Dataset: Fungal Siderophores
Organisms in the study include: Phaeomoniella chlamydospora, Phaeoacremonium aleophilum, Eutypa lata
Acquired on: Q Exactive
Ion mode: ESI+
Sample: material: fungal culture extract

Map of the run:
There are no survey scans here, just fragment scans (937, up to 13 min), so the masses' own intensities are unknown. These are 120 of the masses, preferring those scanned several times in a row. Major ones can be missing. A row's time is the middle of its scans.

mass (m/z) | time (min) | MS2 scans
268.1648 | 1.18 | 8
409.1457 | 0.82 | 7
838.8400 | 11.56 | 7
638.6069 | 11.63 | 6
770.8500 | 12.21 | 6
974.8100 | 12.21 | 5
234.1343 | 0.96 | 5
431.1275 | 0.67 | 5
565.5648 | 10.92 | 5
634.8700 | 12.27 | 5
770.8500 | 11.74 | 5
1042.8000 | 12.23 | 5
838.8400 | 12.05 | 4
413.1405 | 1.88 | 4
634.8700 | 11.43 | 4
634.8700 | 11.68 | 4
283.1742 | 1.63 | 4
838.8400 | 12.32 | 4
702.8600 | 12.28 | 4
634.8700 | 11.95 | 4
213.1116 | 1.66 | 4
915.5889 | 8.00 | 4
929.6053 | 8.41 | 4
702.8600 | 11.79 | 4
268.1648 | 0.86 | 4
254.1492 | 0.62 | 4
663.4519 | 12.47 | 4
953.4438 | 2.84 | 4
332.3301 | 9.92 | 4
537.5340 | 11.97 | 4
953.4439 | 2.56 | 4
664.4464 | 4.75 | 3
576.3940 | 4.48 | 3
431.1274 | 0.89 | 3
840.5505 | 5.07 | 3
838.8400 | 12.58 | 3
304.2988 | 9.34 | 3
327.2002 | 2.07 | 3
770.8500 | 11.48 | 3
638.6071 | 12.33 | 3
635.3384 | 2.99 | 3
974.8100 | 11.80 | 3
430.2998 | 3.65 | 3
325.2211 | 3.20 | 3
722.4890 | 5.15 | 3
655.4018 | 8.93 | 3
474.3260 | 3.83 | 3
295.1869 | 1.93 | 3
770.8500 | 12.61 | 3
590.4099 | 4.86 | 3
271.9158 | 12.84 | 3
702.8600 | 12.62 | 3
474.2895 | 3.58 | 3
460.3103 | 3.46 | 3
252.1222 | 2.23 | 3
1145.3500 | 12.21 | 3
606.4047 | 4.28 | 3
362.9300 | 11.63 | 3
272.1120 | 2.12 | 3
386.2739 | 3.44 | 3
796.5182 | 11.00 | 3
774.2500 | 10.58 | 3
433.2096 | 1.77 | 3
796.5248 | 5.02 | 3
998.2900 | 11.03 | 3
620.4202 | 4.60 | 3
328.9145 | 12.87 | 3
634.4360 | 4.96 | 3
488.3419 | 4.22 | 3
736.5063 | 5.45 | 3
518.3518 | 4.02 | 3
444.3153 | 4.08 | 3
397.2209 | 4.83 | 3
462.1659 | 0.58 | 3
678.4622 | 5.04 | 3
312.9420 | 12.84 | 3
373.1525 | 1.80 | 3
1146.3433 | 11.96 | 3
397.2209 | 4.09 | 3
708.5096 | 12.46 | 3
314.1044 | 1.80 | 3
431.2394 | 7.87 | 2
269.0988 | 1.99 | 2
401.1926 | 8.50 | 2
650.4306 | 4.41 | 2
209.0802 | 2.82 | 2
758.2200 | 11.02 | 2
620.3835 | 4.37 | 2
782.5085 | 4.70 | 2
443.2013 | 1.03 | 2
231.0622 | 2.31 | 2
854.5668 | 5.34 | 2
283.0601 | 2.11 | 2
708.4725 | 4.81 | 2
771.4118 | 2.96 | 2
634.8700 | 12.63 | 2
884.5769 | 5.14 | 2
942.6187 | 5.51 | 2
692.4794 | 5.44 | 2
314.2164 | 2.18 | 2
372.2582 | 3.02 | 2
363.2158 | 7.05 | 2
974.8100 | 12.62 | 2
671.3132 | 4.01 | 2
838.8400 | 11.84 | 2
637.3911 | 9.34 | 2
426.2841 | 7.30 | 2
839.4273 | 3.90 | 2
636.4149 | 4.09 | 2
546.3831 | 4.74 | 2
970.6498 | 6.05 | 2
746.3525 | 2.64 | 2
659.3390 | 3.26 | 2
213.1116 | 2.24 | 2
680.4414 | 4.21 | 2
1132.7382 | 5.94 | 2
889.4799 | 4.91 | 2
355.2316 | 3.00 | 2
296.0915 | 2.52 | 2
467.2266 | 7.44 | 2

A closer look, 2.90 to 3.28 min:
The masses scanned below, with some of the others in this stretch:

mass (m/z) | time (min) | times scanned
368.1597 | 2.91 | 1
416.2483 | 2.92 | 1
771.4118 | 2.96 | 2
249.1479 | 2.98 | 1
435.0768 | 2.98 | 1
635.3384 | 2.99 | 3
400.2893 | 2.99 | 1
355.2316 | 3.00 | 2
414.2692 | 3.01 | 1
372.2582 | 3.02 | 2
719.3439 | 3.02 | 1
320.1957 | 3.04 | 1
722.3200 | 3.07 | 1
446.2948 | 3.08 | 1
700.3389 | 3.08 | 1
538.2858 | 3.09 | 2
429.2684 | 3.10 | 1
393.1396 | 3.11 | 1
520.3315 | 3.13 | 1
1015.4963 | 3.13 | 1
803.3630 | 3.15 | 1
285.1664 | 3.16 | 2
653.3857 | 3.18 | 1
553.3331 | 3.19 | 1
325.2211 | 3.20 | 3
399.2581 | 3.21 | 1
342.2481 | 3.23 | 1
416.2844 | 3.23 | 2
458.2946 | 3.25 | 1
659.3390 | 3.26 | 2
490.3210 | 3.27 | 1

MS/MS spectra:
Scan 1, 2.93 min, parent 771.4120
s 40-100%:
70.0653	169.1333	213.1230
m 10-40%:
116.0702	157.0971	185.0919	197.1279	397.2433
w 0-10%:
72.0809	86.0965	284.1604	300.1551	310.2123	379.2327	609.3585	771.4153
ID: Likely formula C35H58N6O13 ([M+H]+, ion C35H59N6O13+). (p = 0.83). Class: Carboxylic acids and derivatives. A better scan would help confirm this.
Peak formulas, by exact mass: 771.4153 C35H59N6O13+ precursor; 310.2123 C16H28N3O3+; 300.1551 C13H22N3O5+; 213.1230 C10H17N2O3+; 197.1279 C10H17N2O2+; 185.0919 C8H13N2O3+; 169.1333 C9H17N2O+; 157.0971 C7H13N2O2+; 116.0702 C5H10NO2+; 86.0965 C5H12N+; 72.0809 C4H10N+; 70.0653 C4H8N+
Structure candidates for C35H58N6O13 [M+H]+, most likely first: CC(=CC(=O)N(O)CCCC1N=C(O)C(CCCN(O)C(=O)C=C(C)CCOC(=O)C(CCCN(O)C(=O)C=C(C)CCO)[N+](C)(C)[O-])N=C1O)CCO (in silico) (0.14); CC(=O)NC(CCCN(O)C(=O)C=C(C)CCO)C(=O)OCCC(C)CC(=O)N(O)CCCC1N=C(O)C(CCCN(O)C(=O)C=C(C)CCO)N=C1O (in silico) (0.03); not listed (0.83)

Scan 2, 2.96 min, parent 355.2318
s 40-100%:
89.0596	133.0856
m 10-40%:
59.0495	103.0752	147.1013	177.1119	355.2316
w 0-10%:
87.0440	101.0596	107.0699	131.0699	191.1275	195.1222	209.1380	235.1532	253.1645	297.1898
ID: Likely formula C16H34O8 ([M+H]+, ion C16H35O8+). (p = 0.99). Class: Organooxygen compounds.
Peak formulas, by exact mass: 355.2316 C16H35O8+ precursor; 191.1275 C9H19O4+; 177.1119 C8H17O4+; 147.1013 C7H15O3+; 133.0856 C6H13O3+; 103.0752 C5H11O2+; 89.0596 C4H9O2+; 87.0440 C4H7O2+; 59.0495 C3H7O+
Structure candidates for C16H34O8 [M+H]+, most likely first: COCCOCCOCCOCCOCCOCCOCCOC (0.23); COCCOCCOCCOCCOCCOCCOCCCO (0.05); not listed (0.72)

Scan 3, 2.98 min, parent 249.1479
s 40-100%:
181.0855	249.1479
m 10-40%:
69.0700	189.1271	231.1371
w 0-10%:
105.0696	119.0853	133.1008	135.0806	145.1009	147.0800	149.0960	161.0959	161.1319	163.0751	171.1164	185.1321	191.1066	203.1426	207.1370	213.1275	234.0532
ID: Composition C15H21O3+; not identified further. (p = 1.00).
Peak formulas, by exact mass: 249.1479 C15H21O3+ precursor; 231.1371 C15H19O2+ (H2O lost); 203.1426 C14H19O+ (CH2O2 lost); 189.1271 C13H17O+ (C2H4O2 lost); 185.1321 C14H17+ (CH2O2 + H2O lost); 181.0855 C10H13O3+ (C5H8 lost); 171.1164 C13H15+ (C2H6O3 lost); 163.0751 C10H11O2+ (C5H10O lost); 161.1319 C12H17+ (C3H4O3 lost); 161.0959 C11H13O+ (C4H8O2 lost); 145.1009 C11H13+; 119.0853 C9H11+; 69.0700 C5H9+

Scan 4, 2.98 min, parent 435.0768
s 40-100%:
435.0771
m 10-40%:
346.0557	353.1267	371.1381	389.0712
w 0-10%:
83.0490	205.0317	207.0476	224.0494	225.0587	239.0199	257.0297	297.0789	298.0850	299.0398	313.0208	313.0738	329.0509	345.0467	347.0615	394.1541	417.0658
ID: Best ion formula, uncertain: C20H20ClN2O5S+. (p = 0.55).
Peak formulas, by exact mass: 435.0771 C20H20ClN2O5S+ precursor; 417.0658 C20H18ClN2O4S+ (H2O lost); 389.0712 C19H18ClN2O3S+ (CH2O2 lost); 329.0509 C17H14ClN2OS+; 313.0738 C17H14ClN2O2+; 299.0398 C16H12ClN2S+; 207.0476 C11H11O2S+; 205.0317 C11H9O2S+; 83.0490 C5H7O+

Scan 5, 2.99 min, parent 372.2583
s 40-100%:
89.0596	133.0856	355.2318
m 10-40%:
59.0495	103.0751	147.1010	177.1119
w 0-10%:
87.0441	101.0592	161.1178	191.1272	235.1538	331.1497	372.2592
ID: Comes out with scan 2, and together they fit one molecule, C16H34O8, as [M+H]+ there and [M+NH4]+ here. That would make the ion C16H38NO8+.
Peak formulas, by exact mass: 372.2592 C16H38NO8+ precursor; 355.2318 C16H35O8+ (NH3 lost); 191.1272 C9H19O4+; 177.1119 C8H17O4+; 147.1010 C7H15O3+; 133.0856 C6H13O3+; 103.0751 C5H11O2+; 89.0596 C4H9O2+; 87.0441 C4H7O2+; 59.0495 C3H7O+
Structure candidates for C16H34O8 [M+NH4]+, most likely first: COCCOCCOCCOCCOCCOCCOCCOC (0.08); CC(O)COC(C)COCCOCCOCCOCCOCCO (in silico) (0.06); OCCCOCCOCCOCCOCCOCCOCCCO (0.04); not listed (0.82)

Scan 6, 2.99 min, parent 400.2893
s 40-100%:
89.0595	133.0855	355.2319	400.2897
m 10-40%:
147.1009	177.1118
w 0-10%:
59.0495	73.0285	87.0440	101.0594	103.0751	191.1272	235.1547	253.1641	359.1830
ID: Best ion formula, uncertain: C18H42NO8+. (p = 0.51).
Peak formulas, by exact mass: 400.2897 C18H42NO8+ precursor; 355.2319 C16H35O8+ (C2H7N lost); 191.1272 C9H19O4+; 177.1118 C8H17O4+; 147.1009 C7H15O3+; 133.0855 C6H13O3+; 103.0751 C5H11O2+; 89.0595 C4H9O2+; 73.0285 C3H5O2+; 59.0495 C3H7O+

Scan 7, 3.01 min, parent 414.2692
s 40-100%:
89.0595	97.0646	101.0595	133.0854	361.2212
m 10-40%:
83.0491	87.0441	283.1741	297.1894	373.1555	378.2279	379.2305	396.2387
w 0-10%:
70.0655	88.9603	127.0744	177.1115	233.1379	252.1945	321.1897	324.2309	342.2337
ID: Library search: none. Ranked ion formulas (unconfirmed): C18H40NO9+ 0.74. If C18H40NO9+: assigned ions: 361.2212 C18H33O7+, 321.1897 C15H29O7+, 297.1894 C13H29O7+, 283.1741 C12H27O7+, 252.1945 C15H26NO2+, 177.1115 C8H17O4+, 133.0854 C6H13O3+, 127.0744 C7H11O2+, 101.0595 C5H9O2+, 97.0646 C6H9O+, 89.0595 C4H9O2+, 87.0441 C4H7O2+, 83.0491 C5H7O+.

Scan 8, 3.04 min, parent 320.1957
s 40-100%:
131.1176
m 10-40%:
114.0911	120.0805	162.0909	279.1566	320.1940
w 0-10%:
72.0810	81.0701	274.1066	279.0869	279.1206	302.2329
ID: Level 4: C17H25N3O3 | [M+H]+.
Peak formulas, by exact mass: 320.1940 C17H26N3O3+ precursor; 279.1566 C14H21N3O3+•; 162.0909 C10H12NO+; 131.1176 C6H15N2O+; 120.0805 C8H10N+; 114.0911 C6H12NO+

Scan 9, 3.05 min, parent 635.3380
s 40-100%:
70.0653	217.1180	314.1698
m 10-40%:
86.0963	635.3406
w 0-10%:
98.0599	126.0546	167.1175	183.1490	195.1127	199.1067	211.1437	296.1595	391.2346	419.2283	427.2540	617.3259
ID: Likely formula C30H46N6O9 ([M+H]+, ion C30H47N6O9+). (p = 0.79).
Peak formulas, by exact mass: 635.3406 C30H47N6O9+ precursor; 427.2540 C20H35N4O6+; 314.1698 C14H24N3O5+; 296.1595 C14H22N3O4+; 217.1180 C9H17N2O4+; 211.1437 C11H19N2O2+; 199.1067 C9H15N2O3+; 183.1490 C10H19N2O+; 126.0546 C6H8NO2+; 86.0963 C5H12N+; 70.0653 C4H8N+
Structure candidates for C30H46N6O9 [M+H]+, most likely first: CC(C)CC(NC(=O)C1CCCN1C(=O)C1CCC(=O)N1)C(=O)N1CCCC1C(=O)N1CCCC1C(=O)NC(C(=O)O)C(C)O (in silico) (0.12); not listed (0.88)

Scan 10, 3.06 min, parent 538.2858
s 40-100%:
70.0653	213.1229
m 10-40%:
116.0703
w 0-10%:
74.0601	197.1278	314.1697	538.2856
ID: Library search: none. No confident formula. Fragments with one fitting formula: 116.0703 C5H10NO2+, 74.0601 C3H8NO+, 70.0653 C4H8N+. Possible markers: 70.0653 (proline immonium).

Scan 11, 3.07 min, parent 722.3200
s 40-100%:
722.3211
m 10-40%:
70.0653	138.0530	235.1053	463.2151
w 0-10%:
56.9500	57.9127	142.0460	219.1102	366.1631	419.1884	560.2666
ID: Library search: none. No confident formula. Precursor loses C6H10O5 to 560.2666. Fragments with one fitting formula: 70.0653 C4H8N+. Possible markers: 70.0653 (proline immonium).

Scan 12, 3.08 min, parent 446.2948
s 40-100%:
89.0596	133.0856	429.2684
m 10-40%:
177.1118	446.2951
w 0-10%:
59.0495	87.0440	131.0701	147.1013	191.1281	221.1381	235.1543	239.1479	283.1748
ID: Likely formula C19H40O10 ([M+NH4]+, ion C19H44NO10+). (p = 0.99). Class: Organooxygen compounds.
Peak formulas, by exact mass: 446.2951 C19H44NO10+ precursor; 429.2684 C19H41O10+ (NH3 lost); 177.1118 C8H17O4+; 133.0856 C6H13O3+; 89.0596 C4H9O2+; 87.0440 C4H7O2+
Structure candidates for C19H40O10 [M+NH4]+, most likely first: CC(O)COCCOCCOCCOCCOCCOCCOCCOCCO (0.27); CC(CO)OCCOCCOCCOCCOCCOCCOCCOCCO (in silico) (0.09); nonaethylene glycol monomethyl ether, COCCOCCOCCOCCOCCOCCOCCOCCOCCO (0.07); OCCCOCCOCCOCCOCCOCCOCCOCCOCCO (in silico) (0.04); not listed (0.53)

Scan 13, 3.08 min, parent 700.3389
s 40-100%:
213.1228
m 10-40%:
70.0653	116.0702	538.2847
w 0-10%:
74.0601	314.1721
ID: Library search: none. No confident formula. Fragments with one fitting formula: 116.0702 C5H10NO2+, 70.0653 C4H8N+. Possible markers: 70.0653 (proline immonium).

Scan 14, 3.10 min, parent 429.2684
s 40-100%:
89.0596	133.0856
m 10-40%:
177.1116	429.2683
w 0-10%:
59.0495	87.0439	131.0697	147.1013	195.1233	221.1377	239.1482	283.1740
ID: Comes out with scan 12, and the two masses fit one molecule, C19H40O10, as [M+NH4]+ there and [M+H]+ here. That would make the ion C19H41O10+.
Peak formulas, by exact mass: 429.2683 C19H41O10+ precursor; 283.1740 C12H27O7+; 239.1482 C10H23O6+; 221.1377 C10H21O5+; 177.1116 C8H17O4+; 133.0856 C6H13O3+; 89.0596 C4H9O2+; 87.0439 C4H7O2+

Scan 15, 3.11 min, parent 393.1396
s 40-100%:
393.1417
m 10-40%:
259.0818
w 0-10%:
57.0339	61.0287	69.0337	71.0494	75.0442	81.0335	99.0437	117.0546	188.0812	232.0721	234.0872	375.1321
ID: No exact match. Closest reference: Riboflavin, Cc1cc2nc3c(=O)[nH]c(=O)nc-3n(CC(O)C(O)C(O)CO)c2cc1C ([M+H]+ 377.1456), shifted by +15.9949 (+O). (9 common, 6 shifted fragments) Likely C17H20N4O7, observed as [M+H]+. The formula is firmer than the structure.
Peak formulas, by exact mass: 393.1417 C17H21N4O7+ precursor; 259.0818 C12H11N4O3+; 234.0872 C11H12N3O3+; 188.0812 C10H10N3O+; 117.0546 C5H9O3+; 99.0437 C5H7O2+; 81.0335 C5H5O+; 75.0442 C3H7O2+; 71.0494 C4H7O+; 69.0337 C4H5O+; 61.0287 C2H5O2+; 57.0339 C3H5O+

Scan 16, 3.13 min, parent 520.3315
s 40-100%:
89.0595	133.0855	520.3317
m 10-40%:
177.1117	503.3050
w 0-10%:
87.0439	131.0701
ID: undecaethylene glycol, C22H46O12, [M+NH4]+, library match (level 2). SMILES OCCOCCOCCOCCOCCOCCOCCOCCOCCOCCOCCO. Compound class: Organooxygen compounds.
Peak formulas, by exact mass: 520.3317 C22H50NO12+ precursor; 503.3050 C22H47O12+ (NH3 lost); 177.1117 C8H17O4+; 133.0855 C6H13O3+; 131.0701 C6H11O3+; 89.0595 C4H9O2+; 87.0439 C4H7O2+

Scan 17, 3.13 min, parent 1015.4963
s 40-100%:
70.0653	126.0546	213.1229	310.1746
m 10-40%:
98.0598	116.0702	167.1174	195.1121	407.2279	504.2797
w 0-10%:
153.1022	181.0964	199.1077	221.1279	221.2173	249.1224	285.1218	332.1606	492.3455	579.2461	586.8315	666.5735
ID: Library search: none. No confident formula. Fragments with one fitting formula: 167.1174 C9H15N2O+, 126.0546 C6H8NO2+, 116.0702 C5H10NO2+, 98.0598 C5H8NO+, 70.0653 C4H8N+. Possible markers: 70.0653 (proline immonium).

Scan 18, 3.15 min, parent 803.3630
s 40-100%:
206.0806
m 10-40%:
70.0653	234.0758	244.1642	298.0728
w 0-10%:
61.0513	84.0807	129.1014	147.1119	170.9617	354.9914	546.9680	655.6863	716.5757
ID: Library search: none. No confident formula. Fragments with one fitting formula: 129.1014 C6H13N2O+, 84.0807 C5H10N+, 70.0653 C4H8N+. Possible markers: 70.0653 (proline immonium).

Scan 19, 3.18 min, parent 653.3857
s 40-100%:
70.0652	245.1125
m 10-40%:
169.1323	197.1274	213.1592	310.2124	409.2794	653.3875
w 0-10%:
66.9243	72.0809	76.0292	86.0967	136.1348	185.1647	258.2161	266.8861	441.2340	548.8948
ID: [M+H]+ of C31H52N6O9; a weak lead is CC(C)CC(NC(=O)C(N)C(C)C)C(=O)N1CCCC1C(=O)NC(C(=O)N1CCCC1C(=O)NC(CCC(=O)O)C(=O)O)C(C)C or something close to it. (p = 0.54).
Peak formulas, by exact mass: 653.3875 C31H53N6O9+ precursor; 441.2340 C20H33N4O7+; 310.2124 C16H28N3O3+; 258.2161 C13H28N3O2+; 245.1125 C10H17N2O5+; 213.1592 C11H21N2O2+; 197.1274 C10H17N2O2+; 185.1647 C10H21N2O+; 169.1323 C9H17N2O+; 86.0967 C5H12N+; 72.0809 C4H10N+; 70.0652 C4H8N+

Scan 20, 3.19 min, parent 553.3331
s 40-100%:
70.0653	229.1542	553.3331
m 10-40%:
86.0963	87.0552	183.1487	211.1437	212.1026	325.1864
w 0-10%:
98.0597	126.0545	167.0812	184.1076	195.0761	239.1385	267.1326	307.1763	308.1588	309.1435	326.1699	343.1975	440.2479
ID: Likely formula C26H44N6O7 ([M+H]+, ion C26H45N6O7+). (p = 1.00).
Peak formulas, by exact mass: 553.3331 C26H45N6O7+ precursor; 343.1975 C15H27N4O5+; 326.1699 C15H24N3O5+; 325.1864 C15H25N4O4+; 309.1435 C15H21N2O5+; 267.1326 C13H19N2O4+; 239.1385 C12H19N2O3+; 229.1542 C11H21N2O3+; 212.1026 C9H14N3O3+; 211.1437 C11H19N2O2+; 195.0761 C9H11N2O3+; 184.1076 C8H14N3O2+; 183.1487 C10H19N2O+; 167.0812 C8H11N2O2+; 87.0552 C3H7N2O+; 86.0963 C5H12N+; 70.0653 C4H8N+

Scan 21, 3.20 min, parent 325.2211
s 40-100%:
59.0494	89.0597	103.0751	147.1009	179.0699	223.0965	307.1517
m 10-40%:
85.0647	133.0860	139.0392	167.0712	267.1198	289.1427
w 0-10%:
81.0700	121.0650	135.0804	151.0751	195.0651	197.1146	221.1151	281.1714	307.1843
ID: Likely formula C15H32O7 ([M+H]+, ion C15H33O7+). (p = 0.92). Class: Organooxygen compounds. A better scan would help confirm this.
Peak formulas, by exact mass: 151.0751 C9H11O2+; 147.1009 C7H15O3+; 139.0392 C7H7O3+; 135.0804 C9H11O+; 133.0860 C6H13O3+; 121.0650 C8H9O+; 103.0751 C5H11O2+; 89.0597 C4H9O2+; 85.0647 C5H9O+; 81.0700 C6H9+; 59.0494 C3H7O+
Structure candidates for C15H32O7 [M+H]+, most likely first: OCCCOCCCOCCCOCCOCCOCCO (in silico) (0.06); CCOCCOCCOCCOCCOCCOCCOC (0.04); COCCOCCCOCCOCCOCCOCCOC (in silico) (0.03); not listed (0.87)

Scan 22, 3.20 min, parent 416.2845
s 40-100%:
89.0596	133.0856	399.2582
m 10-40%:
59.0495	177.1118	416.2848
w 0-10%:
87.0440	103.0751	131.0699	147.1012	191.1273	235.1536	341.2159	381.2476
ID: Likely formula C18H38O9 ([M+NH4]+, ion C18H42NO9+). (p = 0.98). Class: Organooxygen compounds.
Peak formulas, by exact mass: 416.2848 C18H42NO9+ precursor; 399.2582 C18H39O9+ (NH3 lost); 341.2159 C15H33O8+ (C3H9NO lost); 191.1273 C9H19O4+; 177.1118 C8H17O4+; 147.1012 C7H15O3+; 133.0856 C6H13O3+; 103.0751 C5H11O2+; 89.0596 C4H9O2+; 87.0440 C4H7O2+; 59.0495 C3H7O+
Structure candidates for C18H38O9 [M+NH4]+, most likely first: CC(O)COC(C)COCCOCCOCCOCCOCCOCCO (in silico) (0.13); COCCOCCOCCOCCOCCOCCOCCOCCCO (0.05); COCCOCCOCCOCCOCCOCCOCCOCCOC (0.05); CC(CO)OCC(C)OCCOCCOCCOCCOCCOCCO (in silico) (0.03); not listed (0.74)

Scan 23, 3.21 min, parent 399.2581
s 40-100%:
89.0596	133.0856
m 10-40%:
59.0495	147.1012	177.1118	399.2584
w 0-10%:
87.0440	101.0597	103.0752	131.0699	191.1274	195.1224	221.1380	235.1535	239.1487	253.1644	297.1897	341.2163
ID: Appears at about the same time as scan 22, and together they fit one molecule, C18H38O9, as [M+NH4]+ there and [M+H]+ here. The ion is then C18H39O9+.
Peak formulas, by exact mass: 399.2584 C18H39O9+ precursor; 341.2163 C15H33O8+ (C3H6O lost); 191.1274 C9H19O4+; 177.1118 C8H17O4+; 147.1012 C7H15O3+; 133.0856 C6H13O3+; 103.0752 C5H11O2+; 89.0596 C4H9O2+; 87.0440 C4H7O2+; 59.0495 C3H7O+

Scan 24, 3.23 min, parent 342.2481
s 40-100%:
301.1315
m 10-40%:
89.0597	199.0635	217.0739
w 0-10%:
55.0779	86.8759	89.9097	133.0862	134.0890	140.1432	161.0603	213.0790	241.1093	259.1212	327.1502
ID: Best ion formula, uncertain: C15H36NO7+. This ion alone may not settle the call.

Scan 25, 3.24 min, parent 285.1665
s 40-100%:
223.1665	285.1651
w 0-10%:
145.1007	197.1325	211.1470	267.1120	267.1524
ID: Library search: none. Ranked ion formulas (unconfirmed): C13H26NaO5+ 0.15.

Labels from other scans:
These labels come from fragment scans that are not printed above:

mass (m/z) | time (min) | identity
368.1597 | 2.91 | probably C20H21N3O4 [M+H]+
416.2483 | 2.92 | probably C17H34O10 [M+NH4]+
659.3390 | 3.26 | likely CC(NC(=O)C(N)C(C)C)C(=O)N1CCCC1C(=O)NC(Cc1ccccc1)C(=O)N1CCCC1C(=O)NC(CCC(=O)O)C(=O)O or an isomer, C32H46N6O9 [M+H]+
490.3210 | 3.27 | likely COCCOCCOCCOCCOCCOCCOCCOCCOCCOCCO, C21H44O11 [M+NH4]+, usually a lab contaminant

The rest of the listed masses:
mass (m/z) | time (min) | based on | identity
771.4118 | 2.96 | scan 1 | probably C35H58N6O13 [M+H]+
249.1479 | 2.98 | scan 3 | C15H21O3+
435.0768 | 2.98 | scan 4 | tentatively C20H20ClN2O5S+
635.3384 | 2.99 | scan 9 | probably C30H46N6O9 [M+H]+
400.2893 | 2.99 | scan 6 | tentatively C18H42NO8+
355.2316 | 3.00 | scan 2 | probably C16H34O8 [M+H]+
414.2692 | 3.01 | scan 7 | unassigned
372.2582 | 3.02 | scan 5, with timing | probably [M+NH4]+ of the molecule that gives 355.2316 (C16H34O8)
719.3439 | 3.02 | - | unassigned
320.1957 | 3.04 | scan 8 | probably C17H25N3O3 [M+H]+
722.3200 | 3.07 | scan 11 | unassigned
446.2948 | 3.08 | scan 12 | probably C19H40O10 [M+NH4]+, in a PEG-type series, so probably a contaminant
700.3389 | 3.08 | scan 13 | unassigned
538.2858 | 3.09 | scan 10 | unassigned
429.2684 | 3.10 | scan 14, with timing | probably [M+H]+ of the molecule that gives 446.2948 (C19H40O10), in a PEG-type series, so probably a contaminant
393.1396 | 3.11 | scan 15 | probably C17H20N4O7 [M+H]+
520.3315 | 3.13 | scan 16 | putatively undecaethylene glycol, C22H46O12 [M+NH4]+, usually a lab contaminant
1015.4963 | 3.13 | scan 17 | unassigned
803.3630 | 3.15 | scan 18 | unassigned
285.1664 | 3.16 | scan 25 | unassigned
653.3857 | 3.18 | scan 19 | tentatively CC(C)CC(NC(=O)C(N)C(C)C)C(=O)N1CCCC1C(=O)NC(C(=O)N1CCCC1C(=O)NC(CCC(=O)O)C(=O)O)C(C)C or an isomer, C31H52N6O9 [M+H]+
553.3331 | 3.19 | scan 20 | probably C26H44N6O7 [M+H]+
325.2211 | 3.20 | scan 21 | probably C15H32O7 [M+H]+
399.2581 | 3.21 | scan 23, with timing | probably [M+H]+ of the molecule that gives 416.2844 (C18H38O9), in a PEG-type series, so probably a contaminant
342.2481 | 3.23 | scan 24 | tentatively C15H36NO7+, in a PEG-type series, so probably a contaminant
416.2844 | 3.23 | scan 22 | probably C18H38O9 [M+NH4]+, in a PEG-type series, so probably a contaminant
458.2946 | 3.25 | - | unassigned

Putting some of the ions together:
- At 3.00 min, 2 masses probably come from one molecule, C16H34O8: 355.2316 [M+H]+ and 372.2582 [M+NH4]+.
- At 3.08 min, 2 masses probably come from one molecule, C19H40O10, in a PEG-type series, so probably a contaminant: 446.2948 [M+NH4]+ and 429.2684 [M+H]+.
- At 3.23 min, 2 masses probably come from one molecule, C18H38O9, in a PEG-type series, so probably a contaminant: 416.2844 [M+NH4]+ and 399.2581 [M+H]+.